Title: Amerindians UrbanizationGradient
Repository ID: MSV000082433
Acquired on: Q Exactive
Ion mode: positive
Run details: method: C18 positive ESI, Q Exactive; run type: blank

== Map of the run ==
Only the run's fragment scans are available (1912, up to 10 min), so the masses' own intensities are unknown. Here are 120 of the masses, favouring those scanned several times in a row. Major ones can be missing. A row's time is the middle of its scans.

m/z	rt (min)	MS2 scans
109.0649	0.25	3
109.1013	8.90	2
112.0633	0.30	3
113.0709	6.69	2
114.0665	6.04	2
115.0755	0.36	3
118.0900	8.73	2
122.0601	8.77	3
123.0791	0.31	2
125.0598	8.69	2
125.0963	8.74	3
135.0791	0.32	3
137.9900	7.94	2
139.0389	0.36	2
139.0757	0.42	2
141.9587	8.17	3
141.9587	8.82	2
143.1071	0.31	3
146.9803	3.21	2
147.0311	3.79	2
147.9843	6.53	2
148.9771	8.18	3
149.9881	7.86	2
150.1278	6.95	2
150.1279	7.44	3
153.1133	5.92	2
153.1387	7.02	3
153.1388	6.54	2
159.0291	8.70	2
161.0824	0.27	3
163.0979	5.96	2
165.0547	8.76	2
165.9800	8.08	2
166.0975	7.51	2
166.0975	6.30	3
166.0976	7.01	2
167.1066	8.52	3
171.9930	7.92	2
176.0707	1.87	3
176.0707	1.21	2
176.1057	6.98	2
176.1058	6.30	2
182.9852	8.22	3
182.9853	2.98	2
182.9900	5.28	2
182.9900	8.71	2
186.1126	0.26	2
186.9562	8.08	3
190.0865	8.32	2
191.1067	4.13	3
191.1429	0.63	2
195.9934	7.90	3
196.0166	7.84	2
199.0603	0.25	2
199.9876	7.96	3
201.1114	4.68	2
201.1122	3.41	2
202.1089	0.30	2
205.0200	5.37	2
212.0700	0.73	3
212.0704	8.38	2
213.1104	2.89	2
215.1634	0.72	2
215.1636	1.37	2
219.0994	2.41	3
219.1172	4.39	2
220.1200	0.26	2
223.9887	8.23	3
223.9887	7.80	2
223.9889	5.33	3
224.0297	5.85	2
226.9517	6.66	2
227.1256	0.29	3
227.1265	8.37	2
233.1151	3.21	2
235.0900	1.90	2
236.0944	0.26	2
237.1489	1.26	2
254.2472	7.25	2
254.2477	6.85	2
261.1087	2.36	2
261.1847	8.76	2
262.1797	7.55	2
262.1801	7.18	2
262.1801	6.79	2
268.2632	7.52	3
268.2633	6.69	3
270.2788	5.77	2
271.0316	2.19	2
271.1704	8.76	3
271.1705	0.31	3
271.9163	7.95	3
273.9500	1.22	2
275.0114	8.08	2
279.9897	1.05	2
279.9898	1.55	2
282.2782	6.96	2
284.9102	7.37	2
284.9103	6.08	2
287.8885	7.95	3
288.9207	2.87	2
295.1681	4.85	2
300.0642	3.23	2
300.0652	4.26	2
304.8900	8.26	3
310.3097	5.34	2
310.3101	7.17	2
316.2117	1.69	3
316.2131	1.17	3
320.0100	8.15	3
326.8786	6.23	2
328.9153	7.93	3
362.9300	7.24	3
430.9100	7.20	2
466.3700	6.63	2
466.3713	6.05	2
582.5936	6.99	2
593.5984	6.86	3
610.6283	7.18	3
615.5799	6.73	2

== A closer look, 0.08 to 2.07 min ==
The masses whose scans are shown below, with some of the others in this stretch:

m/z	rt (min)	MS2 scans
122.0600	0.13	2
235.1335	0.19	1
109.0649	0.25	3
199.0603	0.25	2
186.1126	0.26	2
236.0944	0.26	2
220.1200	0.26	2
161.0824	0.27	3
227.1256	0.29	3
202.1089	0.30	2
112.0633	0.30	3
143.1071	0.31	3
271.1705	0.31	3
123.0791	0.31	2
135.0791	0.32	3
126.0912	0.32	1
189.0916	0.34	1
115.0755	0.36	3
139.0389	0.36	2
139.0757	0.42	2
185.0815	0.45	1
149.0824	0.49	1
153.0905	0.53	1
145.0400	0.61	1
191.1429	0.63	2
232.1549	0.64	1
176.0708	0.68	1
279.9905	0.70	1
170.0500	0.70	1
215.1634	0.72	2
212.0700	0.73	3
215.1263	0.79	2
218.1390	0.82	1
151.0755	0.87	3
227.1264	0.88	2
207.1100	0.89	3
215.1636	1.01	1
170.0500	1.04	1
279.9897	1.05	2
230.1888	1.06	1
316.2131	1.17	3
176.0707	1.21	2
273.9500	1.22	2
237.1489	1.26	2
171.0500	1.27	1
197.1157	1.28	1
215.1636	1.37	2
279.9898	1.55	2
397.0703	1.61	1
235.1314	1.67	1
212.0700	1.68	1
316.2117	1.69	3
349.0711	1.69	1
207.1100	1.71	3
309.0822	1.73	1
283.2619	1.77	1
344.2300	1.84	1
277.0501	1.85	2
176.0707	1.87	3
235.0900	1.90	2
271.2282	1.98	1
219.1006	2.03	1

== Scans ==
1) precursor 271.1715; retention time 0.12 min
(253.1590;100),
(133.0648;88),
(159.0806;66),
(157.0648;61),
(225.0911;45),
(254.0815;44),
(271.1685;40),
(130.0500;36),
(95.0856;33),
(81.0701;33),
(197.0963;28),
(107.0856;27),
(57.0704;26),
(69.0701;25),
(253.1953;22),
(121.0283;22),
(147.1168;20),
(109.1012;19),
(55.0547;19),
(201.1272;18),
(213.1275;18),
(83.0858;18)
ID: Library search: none. No confident formula. Fragments with one fitting formula: 109.1012 C8H13+, 107.0856 C8H11+, 95.0856 C7H11+, 83.0858 C6H11+, 81.0701 C6H9+, 69.0701 C5H9+, 57.0704 C4H9+, 55.0547 C4H7+.

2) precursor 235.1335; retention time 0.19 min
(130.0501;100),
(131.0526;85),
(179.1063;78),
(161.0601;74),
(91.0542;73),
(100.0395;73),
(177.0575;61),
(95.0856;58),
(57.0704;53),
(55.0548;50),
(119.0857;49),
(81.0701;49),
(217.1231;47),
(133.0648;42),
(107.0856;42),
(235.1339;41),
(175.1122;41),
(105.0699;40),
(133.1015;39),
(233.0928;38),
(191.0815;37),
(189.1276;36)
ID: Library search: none. No confident formula. Mass differences fit H2O to 217.1231, CH2O2 to 189.1276, C2H4O2 to 175.1122. Fragments with one fitting formula: 133.1015 C10H13+, 119.0857 C9H11+, 107.0856 C8H11+, 105.0699 C8H9+, 95.0856 C7H11+, 91.0542 C7H7+, 81.0701 C6H9+, 57.0704 C4H9+, 55.0548 C4H7+.

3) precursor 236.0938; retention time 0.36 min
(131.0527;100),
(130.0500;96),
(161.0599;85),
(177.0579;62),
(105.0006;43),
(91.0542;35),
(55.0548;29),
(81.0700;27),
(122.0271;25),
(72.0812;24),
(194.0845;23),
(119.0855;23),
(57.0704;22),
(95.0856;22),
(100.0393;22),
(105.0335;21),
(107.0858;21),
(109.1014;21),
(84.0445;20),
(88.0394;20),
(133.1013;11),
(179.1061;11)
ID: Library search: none. No confident formula. Mass differences fit C2H2O to 194.0845. Fragments with one fitting formula: 133.1013 C10H13+, 130.0500 C5H8NO3+, 119.0855 C9H11+, 109.1014 C8H13+, 107.0858 C8H11+, 100.0393 C4H6NO2+, 95.0856 C7H11+, 91.0542 C7H7+, 88.0394 C3H6NO2+, 84.0445 C4H6NO+, 81.0700 C6H9+, 72.0812 C4H10N+, 57.0704 C4H9+, 55.0548 C4H7+.

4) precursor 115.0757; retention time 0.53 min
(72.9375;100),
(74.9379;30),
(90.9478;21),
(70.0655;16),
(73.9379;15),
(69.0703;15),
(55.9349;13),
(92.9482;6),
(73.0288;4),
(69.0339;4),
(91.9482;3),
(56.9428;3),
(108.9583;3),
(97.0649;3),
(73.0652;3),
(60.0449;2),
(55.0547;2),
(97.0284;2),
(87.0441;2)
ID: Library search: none. No confident formula. Mass differences fit CH2O2 to 69.0703. Fragments with one fitting formula: 70.0655 C4H8N+, 69.0703 C5H9+.

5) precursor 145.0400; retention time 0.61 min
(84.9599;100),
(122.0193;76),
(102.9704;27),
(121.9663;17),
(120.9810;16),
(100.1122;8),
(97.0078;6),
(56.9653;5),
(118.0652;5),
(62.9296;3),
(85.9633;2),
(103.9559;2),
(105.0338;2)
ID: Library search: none. No confident formula.

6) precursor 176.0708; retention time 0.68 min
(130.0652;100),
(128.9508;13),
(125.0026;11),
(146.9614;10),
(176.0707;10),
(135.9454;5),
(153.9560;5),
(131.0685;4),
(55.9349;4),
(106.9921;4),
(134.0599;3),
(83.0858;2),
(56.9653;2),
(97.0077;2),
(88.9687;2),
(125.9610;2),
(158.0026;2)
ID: Tentatively Indole-3-acetic acid, O=C(O)Cc1c[nH]c2ccccc12 (C10H9NO2, [M+H]+). Likely class: Indoles and derivatives.
Peak formulas, by exact mass:
- m/z 176.0707 precursor
- m/z 130.0652 C9H8N+ loss of CH2O2
Candidates for C10H9NO2 [M+H]+, with the chance of each:
- Indole-3-acetic acid, O=C(O)Cc1c[nH]c2ccccc12 (0.64)
- something else (0.36)

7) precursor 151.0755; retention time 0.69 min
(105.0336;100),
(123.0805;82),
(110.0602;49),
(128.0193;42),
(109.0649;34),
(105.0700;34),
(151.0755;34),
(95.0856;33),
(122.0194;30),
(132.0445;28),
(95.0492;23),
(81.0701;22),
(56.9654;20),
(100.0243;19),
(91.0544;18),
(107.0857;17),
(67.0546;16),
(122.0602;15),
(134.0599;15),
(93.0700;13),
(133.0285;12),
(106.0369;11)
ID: Likely formula C9H10O2 ([M+H]+, ion C9H11O2+).
Peak formulas, by exact mass:
- m/z 151.0755 precursor
- m/z 123.0805 C8H11O+ loss of CO
- m/z 109.0649 C7H9O+ loss of C2H2O
- m/z 107.0857 C8H11+ loss of CO2
- m/z 105.0700 C8H9+ loss of CH2O2
- m/z 105.0336 C7H5O+ loss of C2H6O
- m/z 95.0856 C7H11+ loss of C2O2
- m/z 95.0492 C6H7O+ loss of C3H4O
- m/z 93.0700 C7H9+ loss of C2H2O2
- m/z 91.0544 C7H7+ loss of C2H4O2
- m/z 81.0701 C6H9+ loss of C3H2O2
- m/z 67.0546 C5H7+ loss of C4H4O2
Candidates for C9H10O2 [M+H]+, with the chance of each:
- Phenylacetylcarbinol, CC(=O)C(O)c1ccccc1 (0.10)
- Hydrocinnamic acid, O=C(O)CCc1ccccc1 (0.05)
- something else (0.85)

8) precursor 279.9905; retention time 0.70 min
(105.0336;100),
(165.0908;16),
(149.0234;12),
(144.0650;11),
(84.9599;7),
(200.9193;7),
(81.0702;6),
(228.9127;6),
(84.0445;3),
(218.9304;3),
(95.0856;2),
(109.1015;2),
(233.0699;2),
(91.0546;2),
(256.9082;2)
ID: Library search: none. No confident formula.

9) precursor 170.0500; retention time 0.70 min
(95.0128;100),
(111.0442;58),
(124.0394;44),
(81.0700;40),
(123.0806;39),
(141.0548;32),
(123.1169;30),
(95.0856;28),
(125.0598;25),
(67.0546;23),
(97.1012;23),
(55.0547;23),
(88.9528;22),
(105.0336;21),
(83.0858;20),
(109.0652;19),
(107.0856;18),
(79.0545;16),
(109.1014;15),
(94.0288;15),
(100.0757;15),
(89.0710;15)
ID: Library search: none. No confident formula. Fragments with one fitting formula: 123.0806 C8H11O+, 109.0652 C7H9O+, 107.0856 C8H11+, 95.0856 C7H11+, 94.0288 C5H4NO+, 81.0700 C6H9+, 79.0545 C6H7+, 67.0546 C5H7+, 55.0547 C4H7+.

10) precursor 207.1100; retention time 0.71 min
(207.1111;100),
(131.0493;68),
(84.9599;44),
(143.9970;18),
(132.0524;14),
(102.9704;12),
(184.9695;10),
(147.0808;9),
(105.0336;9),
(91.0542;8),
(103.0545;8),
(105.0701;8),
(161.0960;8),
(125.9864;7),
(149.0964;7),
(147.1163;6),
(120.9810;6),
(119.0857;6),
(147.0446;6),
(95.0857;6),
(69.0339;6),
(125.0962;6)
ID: Ion formula probably C9H16N2NaO2+. This ion alone may not settle the call. Much of the strong signal is not assigned to this ion.

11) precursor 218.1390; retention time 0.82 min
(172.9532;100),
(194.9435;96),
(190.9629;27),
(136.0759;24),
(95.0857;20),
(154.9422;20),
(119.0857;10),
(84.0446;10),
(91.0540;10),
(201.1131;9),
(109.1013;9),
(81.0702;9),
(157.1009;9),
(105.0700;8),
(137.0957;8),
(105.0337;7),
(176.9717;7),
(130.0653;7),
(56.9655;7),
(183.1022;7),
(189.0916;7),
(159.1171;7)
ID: The ion is C10H20NO4+. A better scan would help confirm this. Much of the strong signal is not assigned to this ion.

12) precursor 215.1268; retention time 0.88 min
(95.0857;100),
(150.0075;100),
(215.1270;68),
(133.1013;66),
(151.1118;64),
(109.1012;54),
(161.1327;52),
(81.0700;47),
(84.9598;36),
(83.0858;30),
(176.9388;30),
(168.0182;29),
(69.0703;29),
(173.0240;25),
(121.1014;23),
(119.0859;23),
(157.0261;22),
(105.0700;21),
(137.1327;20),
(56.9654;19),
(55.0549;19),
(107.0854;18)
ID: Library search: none. No confident formula. Mass differences fit CH2O2 + H2O to 151.1118, C5H8O4 to 83.0858. Fragments with one fitting formula: 161.1327 C12H17+, 151.1118 C10H15O+, 137.1327 C10H17+, 121.1014 C9H13+, 109.1012 C8H13+, 107.0854 C8H11+, 95.0857 C7H11+, 83.0858 C6H11+, 81.0700 C6H9+, 69.0703 C5H9+, 55.0549 C4H7+.

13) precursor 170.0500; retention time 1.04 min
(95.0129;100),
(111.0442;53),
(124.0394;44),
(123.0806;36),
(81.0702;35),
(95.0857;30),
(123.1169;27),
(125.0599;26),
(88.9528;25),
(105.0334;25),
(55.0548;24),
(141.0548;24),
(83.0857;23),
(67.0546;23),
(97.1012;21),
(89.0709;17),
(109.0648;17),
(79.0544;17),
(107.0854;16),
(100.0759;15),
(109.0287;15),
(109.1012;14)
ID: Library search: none. No confident formula. Fragments with one fitting formula: 123.0806 C8H11O+, 109.0648 C7H9O+, 107.0854 C8H11+, 95.0857 C7H11+, 81.0702 C6H9+, 79.0544 C6H7+, 67.0546 C5H7+, 55.0548 C4H7+.

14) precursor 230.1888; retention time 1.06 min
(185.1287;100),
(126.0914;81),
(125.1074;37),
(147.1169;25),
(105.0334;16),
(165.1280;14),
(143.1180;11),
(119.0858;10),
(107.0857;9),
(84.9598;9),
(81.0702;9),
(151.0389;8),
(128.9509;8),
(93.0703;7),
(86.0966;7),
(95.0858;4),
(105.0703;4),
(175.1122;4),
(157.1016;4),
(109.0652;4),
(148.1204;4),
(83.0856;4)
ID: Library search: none. No confident formula. Fragments with one fitting formula: 147.1169 C11H15+, 119.0858 C9H11+, 107.0857 C8H11+, 93.0703 C7H9+, 86.0966 C5H12N+, 81.0702 C6H9+.

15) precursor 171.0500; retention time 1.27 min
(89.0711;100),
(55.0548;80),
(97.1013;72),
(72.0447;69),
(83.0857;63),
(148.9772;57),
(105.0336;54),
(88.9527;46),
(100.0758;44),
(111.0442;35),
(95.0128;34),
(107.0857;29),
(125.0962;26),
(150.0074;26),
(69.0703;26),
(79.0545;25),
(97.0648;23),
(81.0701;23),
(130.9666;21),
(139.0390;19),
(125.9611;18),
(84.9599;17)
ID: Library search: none. No confident formula. Fragments with one fitting formula: 100.0758 C5H10NO+, 72.0447 C3H6NO+.

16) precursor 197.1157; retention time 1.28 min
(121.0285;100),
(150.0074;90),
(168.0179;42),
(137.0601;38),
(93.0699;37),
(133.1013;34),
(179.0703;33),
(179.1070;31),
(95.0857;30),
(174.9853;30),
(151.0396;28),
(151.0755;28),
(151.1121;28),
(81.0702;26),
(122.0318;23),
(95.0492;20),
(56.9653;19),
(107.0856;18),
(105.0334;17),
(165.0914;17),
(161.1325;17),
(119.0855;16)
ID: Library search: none. No confident formula. Fragments with one fitting formula: 165.0914 C10H13O2+, 151.1121 C10H15O+, 133.1013 C10H13+, 119.0855 C9H11+, 107.0856 C8H11+, 95.0857 C7H11+, 95.0492 C6H7O+, 93.0699 C7H9+, 81.0702 C6H9+.

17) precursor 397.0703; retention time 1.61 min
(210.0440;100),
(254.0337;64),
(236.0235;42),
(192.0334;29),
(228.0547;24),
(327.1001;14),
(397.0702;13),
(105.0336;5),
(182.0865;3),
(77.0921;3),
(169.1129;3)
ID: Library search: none. Formula candidates: C16H17N2O8S+, score 0.74. The first would be C16H16N2O8S as [M+H]+. Under C16H17N2O8S+: assigned ions: 254.0337 C7H12NO7S+, 236.0235 C7H10NO6S+, 210.0440 C6H12NO5S+, 192.0334 C6H10NO4S+, 105.0336 C7H5O+.

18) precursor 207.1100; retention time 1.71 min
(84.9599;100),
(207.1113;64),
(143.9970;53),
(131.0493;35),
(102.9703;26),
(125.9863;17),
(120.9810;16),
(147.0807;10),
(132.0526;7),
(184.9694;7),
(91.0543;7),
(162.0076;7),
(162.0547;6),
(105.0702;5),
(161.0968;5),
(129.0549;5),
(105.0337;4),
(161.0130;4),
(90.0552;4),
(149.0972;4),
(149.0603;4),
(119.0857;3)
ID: Ion formula probably C9H16N2NaO2+. This ion alone may not settle the call. Much of the strong signal is not assigned to this ion.

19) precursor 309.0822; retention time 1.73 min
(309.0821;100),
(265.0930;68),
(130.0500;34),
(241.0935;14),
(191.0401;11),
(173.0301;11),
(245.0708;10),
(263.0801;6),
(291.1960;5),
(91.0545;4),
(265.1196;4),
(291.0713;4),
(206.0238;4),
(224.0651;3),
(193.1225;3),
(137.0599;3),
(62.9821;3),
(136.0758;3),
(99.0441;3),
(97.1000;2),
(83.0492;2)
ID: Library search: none. No confident formula. Mass differences fit CO2 to 265.0930. Fragments with one fitting formula: 130.0500 C5H8NO3+, 91.0545 C7H7+.

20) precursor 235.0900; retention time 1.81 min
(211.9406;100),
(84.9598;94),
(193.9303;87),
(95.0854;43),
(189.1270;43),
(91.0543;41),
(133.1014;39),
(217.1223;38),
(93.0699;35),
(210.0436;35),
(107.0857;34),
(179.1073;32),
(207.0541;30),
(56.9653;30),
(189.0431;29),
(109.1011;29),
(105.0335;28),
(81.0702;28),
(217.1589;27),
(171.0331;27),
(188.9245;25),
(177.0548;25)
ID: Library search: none. No confident formula. Fragments with one fitting formula: 133.1014 C10H13+, 109.1011 C8H13+, 107.0857 C8H11+, 95.0854 C7H11+, 93.0699 C7H9+, 91.0543 C7H7+, 81.0702 C6H9+.

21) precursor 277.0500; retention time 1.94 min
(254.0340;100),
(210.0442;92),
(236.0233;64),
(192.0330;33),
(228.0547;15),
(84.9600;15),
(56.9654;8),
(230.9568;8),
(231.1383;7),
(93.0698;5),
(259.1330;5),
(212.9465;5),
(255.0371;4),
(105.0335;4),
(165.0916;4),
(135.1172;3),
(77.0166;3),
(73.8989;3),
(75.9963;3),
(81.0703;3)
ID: Ion formula probably C12H14NaO4S+. This ion alone may not settle the call. Much of the strong signal is not assigned to this ion.

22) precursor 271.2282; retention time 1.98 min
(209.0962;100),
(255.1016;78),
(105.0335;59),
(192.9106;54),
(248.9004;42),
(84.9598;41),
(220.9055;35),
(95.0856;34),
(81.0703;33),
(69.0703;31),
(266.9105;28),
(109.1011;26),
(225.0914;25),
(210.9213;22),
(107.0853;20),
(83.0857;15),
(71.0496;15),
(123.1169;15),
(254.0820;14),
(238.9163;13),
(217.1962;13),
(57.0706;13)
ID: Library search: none. No confident formula. Mass differences fit 3 H2O to 217.1962. Fragments with one fitting formula: 123.1169 C9H15+, 109.1011 C8H13+, 95.0856 C7H11+, 83.0857 C6H11+, 81.0703 C6H9+, 71.0496 C4H7O+, 69.0703 C5H9+, 57.0706 C4H9+.

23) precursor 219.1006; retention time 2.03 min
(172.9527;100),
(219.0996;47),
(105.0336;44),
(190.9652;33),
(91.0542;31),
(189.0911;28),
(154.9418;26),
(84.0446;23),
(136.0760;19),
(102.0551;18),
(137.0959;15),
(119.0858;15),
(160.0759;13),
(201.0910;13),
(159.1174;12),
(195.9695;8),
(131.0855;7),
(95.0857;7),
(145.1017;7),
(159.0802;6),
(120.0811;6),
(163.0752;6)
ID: The ion is C13H15O3+. A better scan would help confirm this.

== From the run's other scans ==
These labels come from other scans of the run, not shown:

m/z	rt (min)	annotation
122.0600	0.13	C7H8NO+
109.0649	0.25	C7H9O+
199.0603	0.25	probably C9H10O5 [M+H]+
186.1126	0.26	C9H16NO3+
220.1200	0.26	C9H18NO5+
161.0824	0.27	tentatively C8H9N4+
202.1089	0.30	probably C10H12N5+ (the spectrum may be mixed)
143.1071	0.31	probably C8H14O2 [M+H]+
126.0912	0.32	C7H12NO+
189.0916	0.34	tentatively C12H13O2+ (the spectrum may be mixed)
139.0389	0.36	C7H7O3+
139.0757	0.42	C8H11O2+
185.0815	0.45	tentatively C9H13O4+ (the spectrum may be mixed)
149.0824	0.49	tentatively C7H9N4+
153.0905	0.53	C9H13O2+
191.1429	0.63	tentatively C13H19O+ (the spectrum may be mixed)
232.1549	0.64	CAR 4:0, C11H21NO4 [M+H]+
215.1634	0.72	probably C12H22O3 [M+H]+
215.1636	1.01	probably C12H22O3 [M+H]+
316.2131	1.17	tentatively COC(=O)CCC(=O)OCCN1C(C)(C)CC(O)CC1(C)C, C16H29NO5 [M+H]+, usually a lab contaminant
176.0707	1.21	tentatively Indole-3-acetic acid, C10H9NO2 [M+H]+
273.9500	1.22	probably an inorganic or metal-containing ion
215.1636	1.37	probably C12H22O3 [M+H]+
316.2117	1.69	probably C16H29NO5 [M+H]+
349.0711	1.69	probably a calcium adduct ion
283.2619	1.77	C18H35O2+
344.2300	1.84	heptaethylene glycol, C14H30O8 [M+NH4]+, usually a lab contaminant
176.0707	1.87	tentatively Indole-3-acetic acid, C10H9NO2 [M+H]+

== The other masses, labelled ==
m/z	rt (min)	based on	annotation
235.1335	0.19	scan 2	no label
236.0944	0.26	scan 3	no label
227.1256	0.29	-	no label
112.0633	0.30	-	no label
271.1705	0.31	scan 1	no label
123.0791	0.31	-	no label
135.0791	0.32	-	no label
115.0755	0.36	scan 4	no label
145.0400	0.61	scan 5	no label
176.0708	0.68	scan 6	tentatively Indole-3-acetic acid, C10H9NO2 [M+H]+
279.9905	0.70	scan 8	no label
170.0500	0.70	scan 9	no label
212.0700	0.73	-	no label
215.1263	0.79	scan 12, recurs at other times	no label (perhaps background, or a peak's tail)
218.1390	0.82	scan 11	probably C10H20NO4+ (the spectrum may be mixed)
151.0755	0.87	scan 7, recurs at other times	probably C9H10O2 [M+H]+ (perhaps background, or a peak's tail)
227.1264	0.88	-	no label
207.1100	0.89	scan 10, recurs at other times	tentatively C9H16N2NaO2+ (the spectrum may be mixed) (perhaps background, or a peak's tail)
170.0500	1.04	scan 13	no label
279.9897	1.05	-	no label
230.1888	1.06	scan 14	no label
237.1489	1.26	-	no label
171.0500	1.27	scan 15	no label
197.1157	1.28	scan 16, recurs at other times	no label (perhaps background, or a peak's tail)
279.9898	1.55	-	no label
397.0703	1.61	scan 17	no label
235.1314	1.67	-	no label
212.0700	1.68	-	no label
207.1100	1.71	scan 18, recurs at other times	tentatively C9H16N2NaO2+ (the spectrum may be mixed) (perhaps background, or a peak's tail)
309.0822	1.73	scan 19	no label
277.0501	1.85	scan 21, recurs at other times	tentatively C12H14NaO4S+ (the spectrum may be mixed) (perhaps background, or a peak's tail)
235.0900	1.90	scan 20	no label
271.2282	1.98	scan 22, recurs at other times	no label (perhaps background, or a peak's tail)
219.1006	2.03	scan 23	probably C13H15O3+